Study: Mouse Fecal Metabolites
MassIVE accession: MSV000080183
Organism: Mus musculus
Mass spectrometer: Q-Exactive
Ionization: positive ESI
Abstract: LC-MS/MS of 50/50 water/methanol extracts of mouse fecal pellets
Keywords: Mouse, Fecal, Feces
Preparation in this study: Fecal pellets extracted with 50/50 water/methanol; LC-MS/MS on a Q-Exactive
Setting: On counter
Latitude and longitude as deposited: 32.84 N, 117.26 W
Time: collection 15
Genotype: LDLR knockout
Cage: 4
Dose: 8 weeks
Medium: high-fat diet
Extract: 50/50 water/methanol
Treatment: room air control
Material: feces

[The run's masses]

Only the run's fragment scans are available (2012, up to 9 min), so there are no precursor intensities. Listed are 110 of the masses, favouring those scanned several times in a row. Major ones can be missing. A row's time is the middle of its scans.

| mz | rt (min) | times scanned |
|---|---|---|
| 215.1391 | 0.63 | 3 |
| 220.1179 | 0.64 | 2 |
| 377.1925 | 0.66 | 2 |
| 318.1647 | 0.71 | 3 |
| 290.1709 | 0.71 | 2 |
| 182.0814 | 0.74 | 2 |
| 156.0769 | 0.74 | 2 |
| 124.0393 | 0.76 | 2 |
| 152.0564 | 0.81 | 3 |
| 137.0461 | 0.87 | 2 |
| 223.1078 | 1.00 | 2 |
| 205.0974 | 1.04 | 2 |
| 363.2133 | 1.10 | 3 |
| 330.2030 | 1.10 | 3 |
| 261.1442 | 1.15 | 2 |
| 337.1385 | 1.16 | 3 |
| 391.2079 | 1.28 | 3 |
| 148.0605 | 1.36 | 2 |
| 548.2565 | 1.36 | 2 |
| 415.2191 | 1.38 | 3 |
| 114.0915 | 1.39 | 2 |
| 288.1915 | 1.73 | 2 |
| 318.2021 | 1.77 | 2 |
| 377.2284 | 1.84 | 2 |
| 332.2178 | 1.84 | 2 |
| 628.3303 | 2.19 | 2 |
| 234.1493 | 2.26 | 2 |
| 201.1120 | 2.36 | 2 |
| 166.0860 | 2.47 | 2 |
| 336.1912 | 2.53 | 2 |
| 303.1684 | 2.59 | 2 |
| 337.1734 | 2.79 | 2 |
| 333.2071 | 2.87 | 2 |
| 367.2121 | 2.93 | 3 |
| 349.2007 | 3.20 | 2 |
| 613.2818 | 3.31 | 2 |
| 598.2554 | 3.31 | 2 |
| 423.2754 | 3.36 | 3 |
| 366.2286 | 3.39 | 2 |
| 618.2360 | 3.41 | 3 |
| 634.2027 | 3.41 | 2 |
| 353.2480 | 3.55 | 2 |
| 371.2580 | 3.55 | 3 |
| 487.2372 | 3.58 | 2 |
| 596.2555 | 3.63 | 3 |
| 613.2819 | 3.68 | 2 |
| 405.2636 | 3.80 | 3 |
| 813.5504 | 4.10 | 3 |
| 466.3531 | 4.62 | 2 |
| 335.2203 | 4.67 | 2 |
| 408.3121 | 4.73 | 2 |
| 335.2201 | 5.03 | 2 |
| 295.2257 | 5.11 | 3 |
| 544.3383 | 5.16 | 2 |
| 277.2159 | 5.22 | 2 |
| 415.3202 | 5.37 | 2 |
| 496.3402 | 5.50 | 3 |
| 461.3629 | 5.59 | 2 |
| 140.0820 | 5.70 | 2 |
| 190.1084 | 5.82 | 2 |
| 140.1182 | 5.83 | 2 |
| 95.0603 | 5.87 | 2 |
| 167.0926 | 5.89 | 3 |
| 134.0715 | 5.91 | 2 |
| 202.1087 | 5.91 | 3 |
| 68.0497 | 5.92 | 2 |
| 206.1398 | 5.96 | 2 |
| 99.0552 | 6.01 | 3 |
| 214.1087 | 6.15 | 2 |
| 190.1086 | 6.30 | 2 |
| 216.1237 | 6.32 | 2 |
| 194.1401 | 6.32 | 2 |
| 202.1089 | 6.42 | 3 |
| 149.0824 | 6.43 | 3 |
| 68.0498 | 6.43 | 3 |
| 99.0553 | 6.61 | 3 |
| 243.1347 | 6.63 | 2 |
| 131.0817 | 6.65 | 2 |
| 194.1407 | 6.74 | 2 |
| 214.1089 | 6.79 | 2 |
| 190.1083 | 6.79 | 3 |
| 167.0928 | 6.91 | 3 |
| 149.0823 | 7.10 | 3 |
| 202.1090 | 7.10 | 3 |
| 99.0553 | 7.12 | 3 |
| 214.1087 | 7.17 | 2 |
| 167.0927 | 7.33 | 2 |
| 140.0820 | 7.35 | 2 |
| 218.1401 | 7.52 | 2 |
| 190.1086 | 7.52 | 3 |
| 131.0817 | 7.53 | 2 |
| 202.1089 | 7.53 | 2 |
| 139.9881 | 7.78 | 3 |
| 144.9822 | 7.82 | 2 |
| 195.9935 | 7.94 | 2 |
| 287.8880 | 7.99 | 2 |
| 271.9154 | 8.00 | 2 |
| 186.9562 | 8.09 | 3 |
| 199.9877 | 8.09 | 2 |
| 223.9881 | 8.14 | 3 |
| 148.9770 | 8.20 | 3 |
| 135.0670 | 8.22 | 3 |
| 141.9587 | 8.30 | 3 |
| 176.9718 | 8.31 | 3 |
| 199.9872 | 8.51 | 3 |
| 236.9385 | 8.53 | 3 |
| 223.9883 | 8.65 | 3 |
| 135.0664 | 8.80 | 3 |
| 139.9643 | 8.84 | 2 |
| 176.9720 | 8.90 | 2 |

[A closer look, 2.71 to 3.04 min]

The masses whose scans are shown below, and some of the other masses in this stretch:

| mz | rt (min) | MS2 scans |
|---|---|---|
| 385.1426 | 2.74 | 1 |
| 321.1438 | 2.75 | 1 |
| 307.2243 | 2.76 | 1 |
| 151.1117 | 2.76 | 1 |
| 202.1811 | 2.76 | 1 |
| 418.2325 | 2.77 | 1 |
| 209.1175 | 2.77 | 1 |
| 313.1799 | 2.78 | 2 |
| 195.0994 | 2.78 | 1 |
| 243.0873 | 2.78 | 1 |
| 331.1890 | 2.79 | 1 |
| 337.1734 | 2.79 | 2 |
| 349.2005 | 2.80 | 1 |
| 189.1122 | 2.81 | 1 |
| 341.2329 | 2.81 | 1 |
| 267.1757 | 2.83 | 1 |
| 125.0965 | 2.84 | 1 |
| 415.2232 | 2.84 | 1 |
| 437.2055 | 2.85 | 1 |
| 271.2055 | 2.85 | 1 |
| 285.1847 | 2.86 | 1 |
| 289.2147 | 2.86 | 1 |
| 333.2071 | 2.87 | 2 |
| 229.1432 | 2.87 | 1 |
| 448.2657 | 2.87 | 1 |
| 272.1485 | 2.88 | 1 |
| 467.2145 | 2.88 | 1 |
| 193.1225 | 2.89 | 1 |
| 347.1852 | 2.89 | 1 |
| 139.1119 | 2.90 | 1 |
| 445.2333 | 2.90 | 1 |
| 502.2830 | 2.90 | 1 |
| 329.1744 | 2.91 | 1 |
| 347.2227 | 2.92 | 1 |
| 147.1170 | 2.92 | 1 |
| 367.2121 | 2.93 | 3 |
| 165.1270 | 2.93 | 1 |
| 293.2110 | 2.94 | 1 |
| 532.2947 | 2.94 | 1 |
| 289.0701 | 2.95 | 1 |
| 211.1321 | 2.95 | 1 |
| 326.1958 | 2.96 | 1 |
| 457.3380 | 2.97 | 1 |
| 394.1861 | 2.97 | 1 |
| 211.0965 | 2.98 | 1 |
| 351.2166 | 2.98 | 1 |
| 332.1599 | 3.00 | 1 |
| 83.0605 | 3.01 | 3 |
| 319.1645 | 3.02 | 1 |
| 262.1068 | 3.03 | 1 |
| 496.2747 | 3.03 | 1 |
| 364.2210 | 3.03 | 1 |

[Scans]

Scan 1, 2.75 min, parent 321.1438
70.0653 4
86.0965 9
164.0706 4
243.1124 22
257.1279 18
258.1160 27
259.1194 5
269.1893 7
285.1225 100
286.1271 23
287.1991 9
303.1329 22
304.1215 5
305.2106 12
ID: Likely formula C16H20N2O5 ([M+H]+, ion C16H21N2O5+). (p = 0.87).
Annotated peaks:
70.0653 = C4H8N+
86.0965 = C5H12N+
164.0706 = C9H10NO2+
243.1124 = C14H15N2O2+ (loss of C2H6O3)
257.1279 = C15H17N2O2+ (loss of CH2O2 + H2O)
285.1225 = C16H17N2O3+ (loss of 2 H2O)
303.1329 = C16H19N2O4+ (loss of H2O)

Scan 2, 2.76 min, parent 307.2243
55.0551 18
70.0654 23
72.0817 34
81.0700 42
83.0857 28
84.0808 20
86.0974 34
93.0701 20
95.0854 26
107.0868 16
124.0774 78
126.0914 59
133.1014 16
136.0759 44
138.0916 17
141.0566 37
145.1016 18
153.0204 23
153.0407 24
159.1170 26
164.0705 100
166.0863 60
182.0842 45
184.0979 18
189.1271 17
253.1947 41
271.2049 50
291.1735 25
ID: Neutral losses: 2 H2O to 271.2049. By mass alone: 107.0868 C8H11+, 95.0854 C7H11+, 93.0701 C7H9+, 86.0974 C5H12N+, 84.0808 C5H10N+, 83.0857 C6H11+, 81.0700 C6H9+, 72.0817 C4H10N+, 70.0654 C4H8N+, 55.0551 C4H7+. Possible markers: 86.0974 (leucine or isoleucine immonium), 84.0808 (lysine or pipecolate immonium), 70.0654 (proline immonium). No formula scored well. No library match.

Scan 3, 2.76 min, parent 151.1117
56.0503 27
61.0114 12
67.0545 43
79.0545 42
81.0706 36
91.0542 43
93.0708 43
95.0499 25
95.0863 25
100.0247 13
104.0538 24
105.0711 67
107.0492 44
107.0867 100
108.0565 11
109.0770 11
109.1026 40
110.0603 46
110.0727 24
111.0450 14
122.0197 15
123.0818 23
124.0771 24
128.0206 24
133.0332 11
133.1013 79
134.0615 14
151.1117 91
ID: Composition C10H15O+; not identified further. (p = 1.00).
Annotated peaks:
67.0545 = C5H7+ (loss of C5H8O)
79.0545 = C6H7+ (loss of C4H8O)
81.0706 = C6H9+ (loss of C4H6O)
91.0542 = C7H7+ (loss of C3H8O)
93.0708 = C7H9+ (loss of C3H6O)
95.0499 = C6H7O+ (loss of C4H8)
95.0863 = C7H11+ (loss of C3H4O)
105.0711 = C8H9+ (loss of C2H6O)
107.0492 = C7H7O+ (loss of C3H8)
107.0867 = C8H11+ (loss of C2H4O)
108.0565 = C7H8O+•
133.1013 = C10H13+ (loss of H2O)
151.1117 = C10H15O+ (precursor)

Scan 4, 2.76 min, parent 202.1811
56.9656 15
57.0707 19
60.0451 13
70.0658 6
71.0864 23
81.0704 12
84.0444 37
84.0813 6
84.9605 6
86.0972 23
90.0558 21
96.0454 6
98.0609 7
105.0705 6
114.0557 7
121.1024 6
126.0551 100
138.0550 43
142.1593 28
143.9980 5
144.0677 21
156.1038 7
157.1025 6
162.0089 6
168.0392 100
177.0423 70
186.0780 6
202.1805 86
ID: Likely formula C11H23NO2 ([M+H]+, ion C11H24NO2+). Some main peaks are unassigned, so the spectrum may be mixed.

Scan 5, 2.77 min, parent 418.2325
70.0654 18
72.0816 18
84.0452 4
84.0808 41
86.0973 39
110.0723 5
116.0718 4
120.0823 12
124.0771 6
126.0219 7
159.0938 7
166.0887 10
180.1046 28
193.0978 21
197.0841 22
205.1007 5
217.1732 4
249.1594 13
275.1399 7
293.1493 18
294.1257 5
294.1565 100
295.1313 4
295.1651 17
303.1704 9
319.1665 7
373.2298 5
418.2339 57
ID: Ion formula probably C22H32N3O5+. Another ion of the same compound would help confirm this. (p = 0.72).
Annotated peaks:
70.0654 = C4H8N+
72.0816 = C4H10N+
84.0452 = C4H6NO+
84.0808 = C5H10N+
86.0973 = C5H12N+
116.0718 = C5H10NO2+
193.0978 = C10H13N2O2+
197.0841 = C13H11NO+•
205.1007 = C16H13+
249.1594 = C14H21N2O2+
275.1399 = C15H19N2O3+
293.1493 = C15H21N2O4+
294.1565 = C15H22N2O4+•
295.1313 = C19H19O3+
295.1651 = C15H23N2O4+
303.1704 = C17H23N2O3+
319.1665 = C17H23N2O4+ (loss of C5H9NO)
418.2339 = C22H32N3O5+ (precursor)

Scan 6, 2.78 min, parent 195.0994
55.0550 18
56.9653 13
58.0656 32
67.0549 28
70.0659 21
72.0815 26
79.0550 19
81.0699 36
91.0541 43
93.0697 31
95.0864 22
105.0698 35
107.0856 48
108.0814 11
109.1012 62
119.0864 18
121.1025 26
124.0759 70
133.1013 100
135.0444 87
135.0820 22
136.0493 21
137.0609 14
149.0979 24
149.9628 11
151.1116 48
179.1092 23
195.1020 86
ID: By mass alone: 109.1012 C8H13+, 95.0864 C7H11+, 81.0699 C6H9+, 72.0815 C4H10N+, 70.0659 C4H8N+, 67.0549 C5H7+, 58.0656 C3H8N+, 55.0550 C4H7+. Possible markers: 70.0659 (proline immonium). No formula scored well. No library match.

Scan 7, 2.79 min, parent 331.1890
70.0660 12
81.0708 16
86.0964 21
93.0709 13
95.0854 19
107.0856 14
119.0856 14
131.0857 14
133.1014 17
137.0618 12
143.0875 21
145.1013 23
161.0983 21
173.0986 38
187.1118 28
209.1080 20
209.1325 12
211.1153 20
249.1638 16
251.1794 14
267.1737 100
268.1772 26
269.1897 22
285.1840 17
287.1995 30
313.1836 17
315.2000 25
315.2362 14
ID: Neutral losses: CO2 to 287.1995, CH2O2 to 285.1840, CH2O2 + H2O to 267.1737. By mass alone: 145.1013 C11H13+, 133.1014 C10H13+, 131.0857 C10H11+, 119.0856 C9H11+, 107.0856 C8H11+, 95.0854 C7H11+, 93.0709 C7H9+, 86.0964 C5H12N+, 81.0708 C6H9+, 70.0660 C4H8N+. Possible markers: 86.0964 (leucine or isoleucine immonium). No formula scored well. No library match.

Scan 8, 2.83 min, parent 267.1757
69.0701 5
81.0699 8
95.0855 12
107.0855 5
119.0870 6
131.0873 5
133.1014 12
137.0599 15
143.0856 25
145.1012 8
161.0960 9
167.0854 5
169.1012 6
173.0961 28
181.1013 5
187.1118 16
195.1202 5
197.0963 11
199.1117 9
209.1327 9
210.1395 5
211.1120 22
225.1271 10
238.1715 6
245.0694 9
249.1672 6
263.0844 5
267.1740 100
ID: Neutral losses: C4H8 to 211.1120. By mass alone: 169.1012 C13H13+, 145.1012 C11H13+, 143.0856 C11H11+, 133.1014 C10H13+, 107.0855 C8H11+, 95.0855 C7H11+, 81.0699 C6H9+, 69.0701 C5H9+. No formula scored well. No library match.

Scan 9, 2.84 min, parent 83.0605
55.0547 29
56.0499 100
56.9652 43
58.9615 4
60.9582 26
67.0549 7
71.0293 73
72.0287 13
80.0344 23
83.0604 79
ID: Composition C4H7N2+; not identified further. A better scan would help confirm this.

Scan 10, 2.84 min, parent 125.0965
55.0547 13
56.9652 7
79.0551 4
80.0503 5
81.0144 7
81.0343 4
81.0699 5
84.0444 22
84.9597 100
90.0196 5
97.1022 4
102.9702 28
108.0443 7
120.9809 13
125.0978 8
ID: Ion formula probably C8H13O+. A better scan would help confirm this. Some main peaks are unassigned, so the spectrum may be mixed.

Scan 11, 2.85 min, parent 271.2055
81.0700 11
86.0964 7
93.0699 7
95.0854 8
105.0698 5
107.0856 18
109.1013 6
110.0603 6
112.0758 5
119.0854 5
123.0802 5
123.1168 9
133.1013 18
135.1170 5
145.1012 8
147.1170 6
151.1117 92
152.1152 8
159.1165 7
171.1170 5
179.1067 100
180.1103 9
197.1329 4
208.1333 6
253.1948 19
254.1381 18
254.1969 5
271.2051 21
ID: Composition C19H27O+; not identified further. (p = 1.00).
Annotated peaks:
81.0700 = C6H9+
93.0699 = C7H9+
95.0854 = C7H11+
105.0698 = C8H9+
107.0856 = C8H11+
109.1013 = C8H13+
119.0854 = C9H11+
123.0802 = C8H11O+
123.1168 = C9H15+
133.1013 = C10H13+
135.1170 = C10H15+
145.1012 = C11H13+
147.1170 = C11H15+
151.1117 = C10H15O+
159.1165 = C12H15+
171.1170 = C13H15+
197.1329 = C15H17+ (loss of C4H10O)
253.1948 = C19H25+ (loss of H2O)
271.2051 = C19H27O+ (precursor)

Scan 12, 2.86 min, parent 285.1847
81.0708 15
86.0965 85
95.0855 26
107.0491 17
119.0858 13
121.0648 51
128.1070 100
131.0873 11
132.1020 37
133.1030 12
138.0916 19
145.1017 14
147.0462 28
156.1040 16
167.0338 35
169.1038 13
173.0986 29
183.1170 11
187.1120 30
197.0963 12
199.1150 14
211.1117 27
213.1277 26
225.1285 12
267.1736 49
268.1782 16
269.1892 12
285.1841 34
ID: Neutral losses: H2O to 267.1736. By mass alone: 145.1017 C11H13+, 119.0858 C9H11+, 95.0855 C7H11+, 86.0965 C5H12N+, 81.0708 C6H9+. Possible markers: 86.0965 (leucine or isoleucine immonium). No formula scored well. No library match.

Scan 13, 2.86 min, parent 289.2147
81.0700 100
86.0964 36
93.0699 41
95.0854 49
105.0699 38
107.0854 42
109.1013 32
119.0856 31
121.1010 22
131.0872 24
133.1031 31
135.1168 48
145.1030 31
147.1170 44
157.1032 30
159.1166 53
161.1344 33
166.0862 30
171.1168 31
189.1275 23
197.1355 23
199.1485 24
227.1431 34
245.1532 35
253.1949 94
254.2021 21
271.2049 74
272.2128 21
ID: Neutral losses: H2O to 271.2049, 2 H2O to 253.1949. By mass alone: 171.1168 C13H15+, 159.1166 C12H15+, 147.1170 C11H15+, 135.1168 C10H15+, 121.1010 C9H13+, 119.0856 C9H11+, 109.1013 C8H13+, 107.0854 C8H11+, 105.0699 C8H9+, 95.0854 C7H11+, 93.0699 C7H9+, 86.0964 C5H12N+, 81.0700 C6H9+. Possible markers: 86.0964 (leucine or isoleucine immonium). No formula scored well. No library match.

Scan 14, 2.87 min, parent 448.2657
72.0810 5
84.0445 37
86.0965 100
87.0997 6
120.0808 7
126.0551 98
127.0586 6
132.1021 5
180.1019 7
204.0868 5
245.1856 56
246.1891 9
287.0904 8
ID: Neutral losses: C8H13NO5 to 245.1856. By mass alone: 120.0808 C8H10N+, 86.0965 C5H12N+, 84.0445 C4H6NO+. Possible markers: 86.0965 (leucine or isoleucine immonium), 84.0445 (glutamate or glutamine fragment). Tentative formulas, best first: C20H38N3O8+ 0.13. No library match.

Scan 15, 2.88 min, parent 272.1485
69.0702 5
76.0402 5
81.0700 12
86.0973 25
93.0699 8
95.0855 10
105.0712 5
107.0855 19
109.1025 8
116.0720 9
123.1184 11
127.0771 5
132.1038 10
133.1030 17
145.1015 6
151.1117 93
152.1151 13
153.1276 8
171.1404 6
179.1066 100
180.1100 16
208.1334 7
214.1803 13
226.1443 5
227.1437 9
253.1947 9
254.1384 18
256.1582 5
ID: Likely formula C13H21NO5 ([M+H]+, ion C13H22NO5+). (p = 0.88).
Annotated peaks:
69.0702 = C5H9+
76.0402 = C2H6NO2+
81.0700 = C6H9+
86.0973 = C5H12N+
93.0699 = C7H9+
95.0855 = C7H11+
105.0712 = C8H9+
107.0855 = C8H11+
109.1025 = C8H13+
145.1015 = C11H13+
151.1117 = C10H15O+
153.1276 = C10H17O+
179.1066 = C11H15O2+ (loss of C2H7NO3)
208.1334 = C12H18NO2+ (loss of CH2O2 + H2O)
226.1443 = C12H20NO3+ (loss of CH2O2)
254.1384 = C13H20NO4+ (loss of H2O)

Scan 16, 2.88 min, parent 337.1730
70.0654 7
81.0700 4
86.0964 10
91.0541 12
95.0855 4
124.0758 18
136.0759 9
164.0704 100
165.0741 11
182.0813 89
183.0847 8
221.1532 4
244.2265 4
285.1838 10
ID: Ion formula probably C17H25N2O5+. A better scan would help confirm this. (p = 0.73).
Annotated peaks:
70.0654 = C4H8N+
81.0700 = C6H9+
86.0964 = C5H12N+
91.0541 = C7H7+
95.0855 = C7H11+
124.0758 = C7H10NO+
136.0759 = C8H10NO+
164.0704 = C9H10NO2+
182.0813 = C9H12NO3+
221.1532 = C14H21O2+

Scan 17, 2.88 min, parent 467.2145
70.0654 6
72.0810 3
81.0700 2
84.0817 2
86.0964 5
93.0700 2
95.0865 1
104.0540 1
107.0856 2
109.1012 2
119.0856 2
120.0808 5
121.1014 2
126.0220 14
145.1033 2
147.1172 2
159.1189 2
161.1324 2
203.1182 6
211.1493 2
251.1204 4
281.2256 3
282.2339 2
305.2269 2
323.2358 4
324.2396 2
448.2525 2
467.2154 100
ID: Likely formula C24H32N2O6 ([M+Na]+, ion C24H32N2NaO6+). Another ion of the same compound would help confirm this. (p = 0.83).
Annotated peaks:
70.0654 = C4H8N+
72.0810 = C4H10N+
81.0700 = C6H9+
84.0817 = C5H10N+
86.0964 = C5H12N+
93.0700 = C7H9+
95.0865 = C7H11+
107.0856 = C8H11+
109.1012 = C8H13+
119.0856 = C9H11+
120.0808 = C8H10N+
121.1014 = C9H13+
147.1172 = C11H15+
161.1324 = C12H17+
203.1182 = C12H15N2O+
211.1493 = C16H19+
305.2269 = C23H29+
467.2154 = C24H32N2NaO6+ (precursor)

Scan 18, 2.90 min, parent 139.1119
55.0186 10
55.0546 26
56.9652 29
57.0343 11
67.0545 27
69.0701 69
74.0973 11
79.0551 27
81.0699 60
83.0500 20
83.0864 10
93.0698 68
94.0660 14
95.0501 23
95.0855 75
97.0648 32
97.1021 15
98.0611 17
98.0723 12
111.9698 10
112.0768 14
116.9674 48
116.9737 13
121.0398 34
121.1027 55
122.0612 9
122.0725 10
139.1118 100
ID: Likely formula C9H14O ([M+H]+, ion C9H15O+). (p = 0.72).
Annotated peaks:
55.0186 = C3H3O+ (loss of C6H12)
55.0546 = C4H7+ (loss of C5H8O)
57.0343 = C3H5O+ (loss of C6H10)
67.0545 = C5H7+ (loss of C4H8O)
69.0701 = C5H9+ (loss of C4H6O)
79.0551 = C6H7+ (loss of C3H8O)
81.0699 = C6H9+ (loss of C3H6O)
83.0500 = C5H7O+ (loss of C4H8)
83.0864 = C6H11+ (loss of C3H4O)
93.0698 = C7H9+ (loss of C2H6O)
95.0501 = C6H7O+ (loss of C3H8)
95.0855 = C7H11+ (loss of C2H4O)
97.0648 = C6H9O+ (loss of C3H6)
97.1021 = C7H13+ (loss of C2H2O)
139.1118 = C9H15O+ (precursor)
Possible structures for C9H14O [M+H]+ (probability):
Trans,cis-2,6-Nonadienal, CCC=CCCC=CC=O: 0.06
2-prop-2-enylcyclohexan-1-one, C=CCC1CCCCC1=O: 0.04
not listed: 0.90

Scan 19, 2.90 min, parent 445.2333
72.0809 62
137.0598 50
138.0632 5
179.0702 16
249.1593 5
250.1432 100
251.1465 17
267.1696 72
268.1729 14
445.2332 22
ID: Elutes with scan 17, and the two masses fit one molecule, C24H32N2O6, as [M+Na]+ there and [M+H]+ here. Tentatively JBIR-94, COc1cc(CCC(=O)NCCCCNC(=O)CCc2ccc(O)c(OC)c2)ccc1O (C24H32N2O6, [M+H]+). (p = 0.70). Likely class: Phenols.
Annotated peaks:
72.0809 = C4H10N+
137.0598 = C8H9O2+
179.0702 = C10H11O3+
249.1593 = C14H21N2O2+
250.1432 = C14H20NO3+
267.1696 = C14H23N2O3+
445.2332 = C24H33N2O6+ (precursor)
Possible structures for C24H32N2O6 [M+H]+ (probability):
JBIR-94, COc1cc(CCC(=O)NCCCCNC(=O)CCc2ccc(O)c(OC)c2)ccc1O: 0.70
not listed: 0.30

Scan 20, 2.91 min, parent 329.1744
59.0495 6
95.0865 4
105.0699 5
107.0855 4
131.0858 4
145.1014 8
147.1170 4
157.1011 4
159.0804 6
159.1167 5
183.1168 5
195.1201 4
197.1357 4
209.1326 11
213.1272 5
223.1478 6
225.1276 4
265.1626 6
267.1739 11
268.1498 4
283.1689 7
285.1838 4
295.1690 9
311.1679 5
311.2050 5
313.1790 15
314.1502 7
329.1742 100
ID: Neutral losses: CO2 to 285.1838, CH2O2 to 283.1689, C6H10O4 to 183.1168. By mass alone: 159.1167 C12H15+, 157.1011 C12H13+, 147.1170 C11H15+, 145.1014 C11H13+, 131.0858 C10H11+, 107.0855 C8H11+, 105.0699 C8H9+, 95.0865 C7H11+, 59.0495 C3H7O+. No formula scored well. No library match.

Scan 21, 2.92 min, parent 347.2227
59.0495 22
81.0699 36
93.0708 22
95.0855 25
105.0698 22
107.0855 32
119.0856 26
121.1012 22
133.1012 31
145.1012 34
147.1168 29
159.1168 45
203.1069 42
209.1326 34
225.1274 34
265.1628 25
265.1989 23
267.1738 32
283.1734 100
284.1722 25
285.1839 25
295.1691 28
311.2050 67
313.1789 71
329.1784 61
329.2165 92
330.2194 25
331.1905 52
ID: Likely formula C21H30O4 ([M+H]+, ion C21H31O4+). (p = 0.82).
Annotated peaks:
59.0495 = C3H7O+
81.0699 = C6H9+
93.0708 = C7H9+
95.0855 = C7H11+
105.0698 = C8H9+
107.0855 = C8H11+
119.0856 = C9H11+
121.1012 = C9H13+
133.1012 = C10H13+
145.1012 = C11H13+
147.1168 = C11H15+
159.1168 = C12H15+
203.1069 = C13H15O2+
267.1738 = C19H23O+
285.1839 = C19H25O2+ (loss of C2H6O2)
295.1691 = C20H23O2+
313.1789 = C20H25O3+
331.1905 = C20H27O4+ (loss of CH4)

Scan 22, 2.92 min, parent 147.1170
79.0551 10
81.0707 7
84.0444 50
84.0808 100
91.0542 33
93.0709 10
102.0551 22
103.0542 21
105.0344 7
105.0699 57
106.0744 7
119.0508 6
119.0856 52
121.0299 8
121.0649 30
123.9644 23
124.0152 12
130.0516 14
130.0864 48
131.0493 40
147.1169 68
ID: Neutral losses: C2H4 to 119.0856, C3H6 to 105.0699, C4H8 to 91.0542, C5H8 to 79.0551. By mass alone: 119.0856 C9H11+, 105.0699 C8H9+, 103.0542 C8H7+, 93.0709 C7H9+, 91.0542 C7H7+, 81.0707 C6H9+, 79.0551 C6H7+. Possible markers: 91.0542 (benzyl or tropylium). No formula scored well. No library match.

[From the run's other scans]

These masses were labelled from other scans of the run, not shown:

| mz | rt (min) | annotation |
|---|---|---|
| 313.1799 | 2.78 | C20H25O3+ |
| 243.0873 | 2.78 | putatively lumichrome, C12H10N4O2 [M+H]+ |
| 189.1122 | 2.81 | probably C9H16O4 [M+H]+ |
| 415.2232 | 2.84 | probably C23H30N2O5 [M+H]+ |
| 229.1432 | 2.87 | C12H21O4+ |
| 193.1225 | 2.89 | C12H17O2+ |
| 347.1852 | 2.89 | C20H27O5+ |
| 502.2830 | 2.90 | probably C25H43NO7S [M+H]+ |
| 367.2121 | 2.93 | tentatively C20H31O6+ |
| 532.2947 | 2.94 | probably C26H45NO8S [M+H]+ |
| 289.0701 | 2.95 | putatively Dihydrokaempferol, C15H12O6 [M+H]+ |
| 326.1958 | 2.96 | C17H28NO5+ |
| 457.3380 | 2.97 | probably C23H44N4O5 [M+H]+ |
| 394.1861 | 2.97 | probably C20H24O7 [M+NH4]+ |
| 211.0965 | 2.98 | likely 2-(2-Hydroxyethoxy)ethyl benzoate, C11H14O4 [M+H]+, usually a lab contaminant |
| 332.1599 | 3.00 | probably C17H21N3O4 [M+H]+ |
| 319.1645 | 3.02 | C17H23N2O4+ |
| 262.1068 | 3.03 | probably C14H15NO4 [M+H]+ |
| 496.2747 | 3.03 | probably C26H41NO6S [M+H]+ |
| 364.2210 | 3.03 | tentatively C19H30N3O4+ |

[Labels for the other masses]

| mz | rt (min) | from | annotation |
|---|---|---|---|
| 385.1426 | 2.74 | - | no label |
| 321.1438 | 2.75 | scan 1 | probably C16H20N2O5 [M+H]+ |
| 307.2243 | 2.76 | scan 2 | no label |
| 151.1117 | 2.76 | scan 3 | C10H15O+ |
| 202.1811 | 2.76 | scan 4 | probably C11H23NO2 [M+H]+ (the spectrum may be mixed) |
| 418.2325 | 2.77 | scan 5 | tentatively C22H32N3O5+ |
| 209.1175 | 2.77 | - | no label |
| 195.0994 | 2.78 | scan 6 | no label |
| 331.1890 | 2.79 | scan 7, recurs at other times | no label (perhaps background, or a peak's tail) |
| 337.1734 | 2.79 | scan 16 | tentatively C17H25N2O5+ |
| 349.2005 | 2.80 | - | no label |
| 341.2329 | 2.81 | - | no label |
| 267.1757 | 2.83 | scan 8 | no label |
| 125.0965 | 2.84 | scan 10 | tentatively C8H13O+ (the spectrum may be mixed) |
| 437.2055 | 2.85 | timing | probably [M+Na]+ of the molecule that gives 415.2232 (C23H30N2O5) |
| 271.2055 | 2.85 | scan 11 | C19H27O+ |
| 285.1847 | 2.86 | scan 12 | no label |
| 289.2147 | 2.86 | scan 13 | no label |
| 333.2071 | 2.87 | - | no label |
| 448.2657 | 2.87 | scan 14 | no label |
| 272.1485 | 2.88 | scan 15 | probably C13H21NO5 [M+H]+ |
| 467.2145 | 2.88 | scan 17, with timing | probably [M+Na]+ of the molecule that gives 445.2333 (tentatively JBIR-94) |
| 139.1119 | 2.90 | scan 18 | probably C9H14O [M+H]+ |
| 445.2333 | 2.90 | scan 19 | tentatively JBIR-94, C24H32N2O6 [M+H]+ |
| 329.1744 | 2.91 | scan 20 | no label |
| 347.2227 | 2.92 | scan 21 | probably C21H30O4 [M+H]+ |
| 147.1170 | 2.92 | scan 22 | no label |
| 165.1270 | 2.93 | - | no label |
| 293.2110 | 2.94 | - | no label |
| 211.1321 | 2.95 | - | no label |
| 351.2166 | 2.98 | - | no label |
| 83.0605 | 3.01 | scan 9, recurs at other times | probably C4H7N2+ (perhaps background, or a peak's tail) |

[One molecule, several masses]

- At 2.84 min, 2 masses probably come from one molecule, C23H30N2O5: 415.2232 [M+H]+ and 437.2055 [M+Na]+.
- At 2.90 min, 2 masses probably come from one molecule, tentatively JBIR-94 (C24H32N2O6): 445.2333 [M+H]+ and 467.2145 [M+Na]+.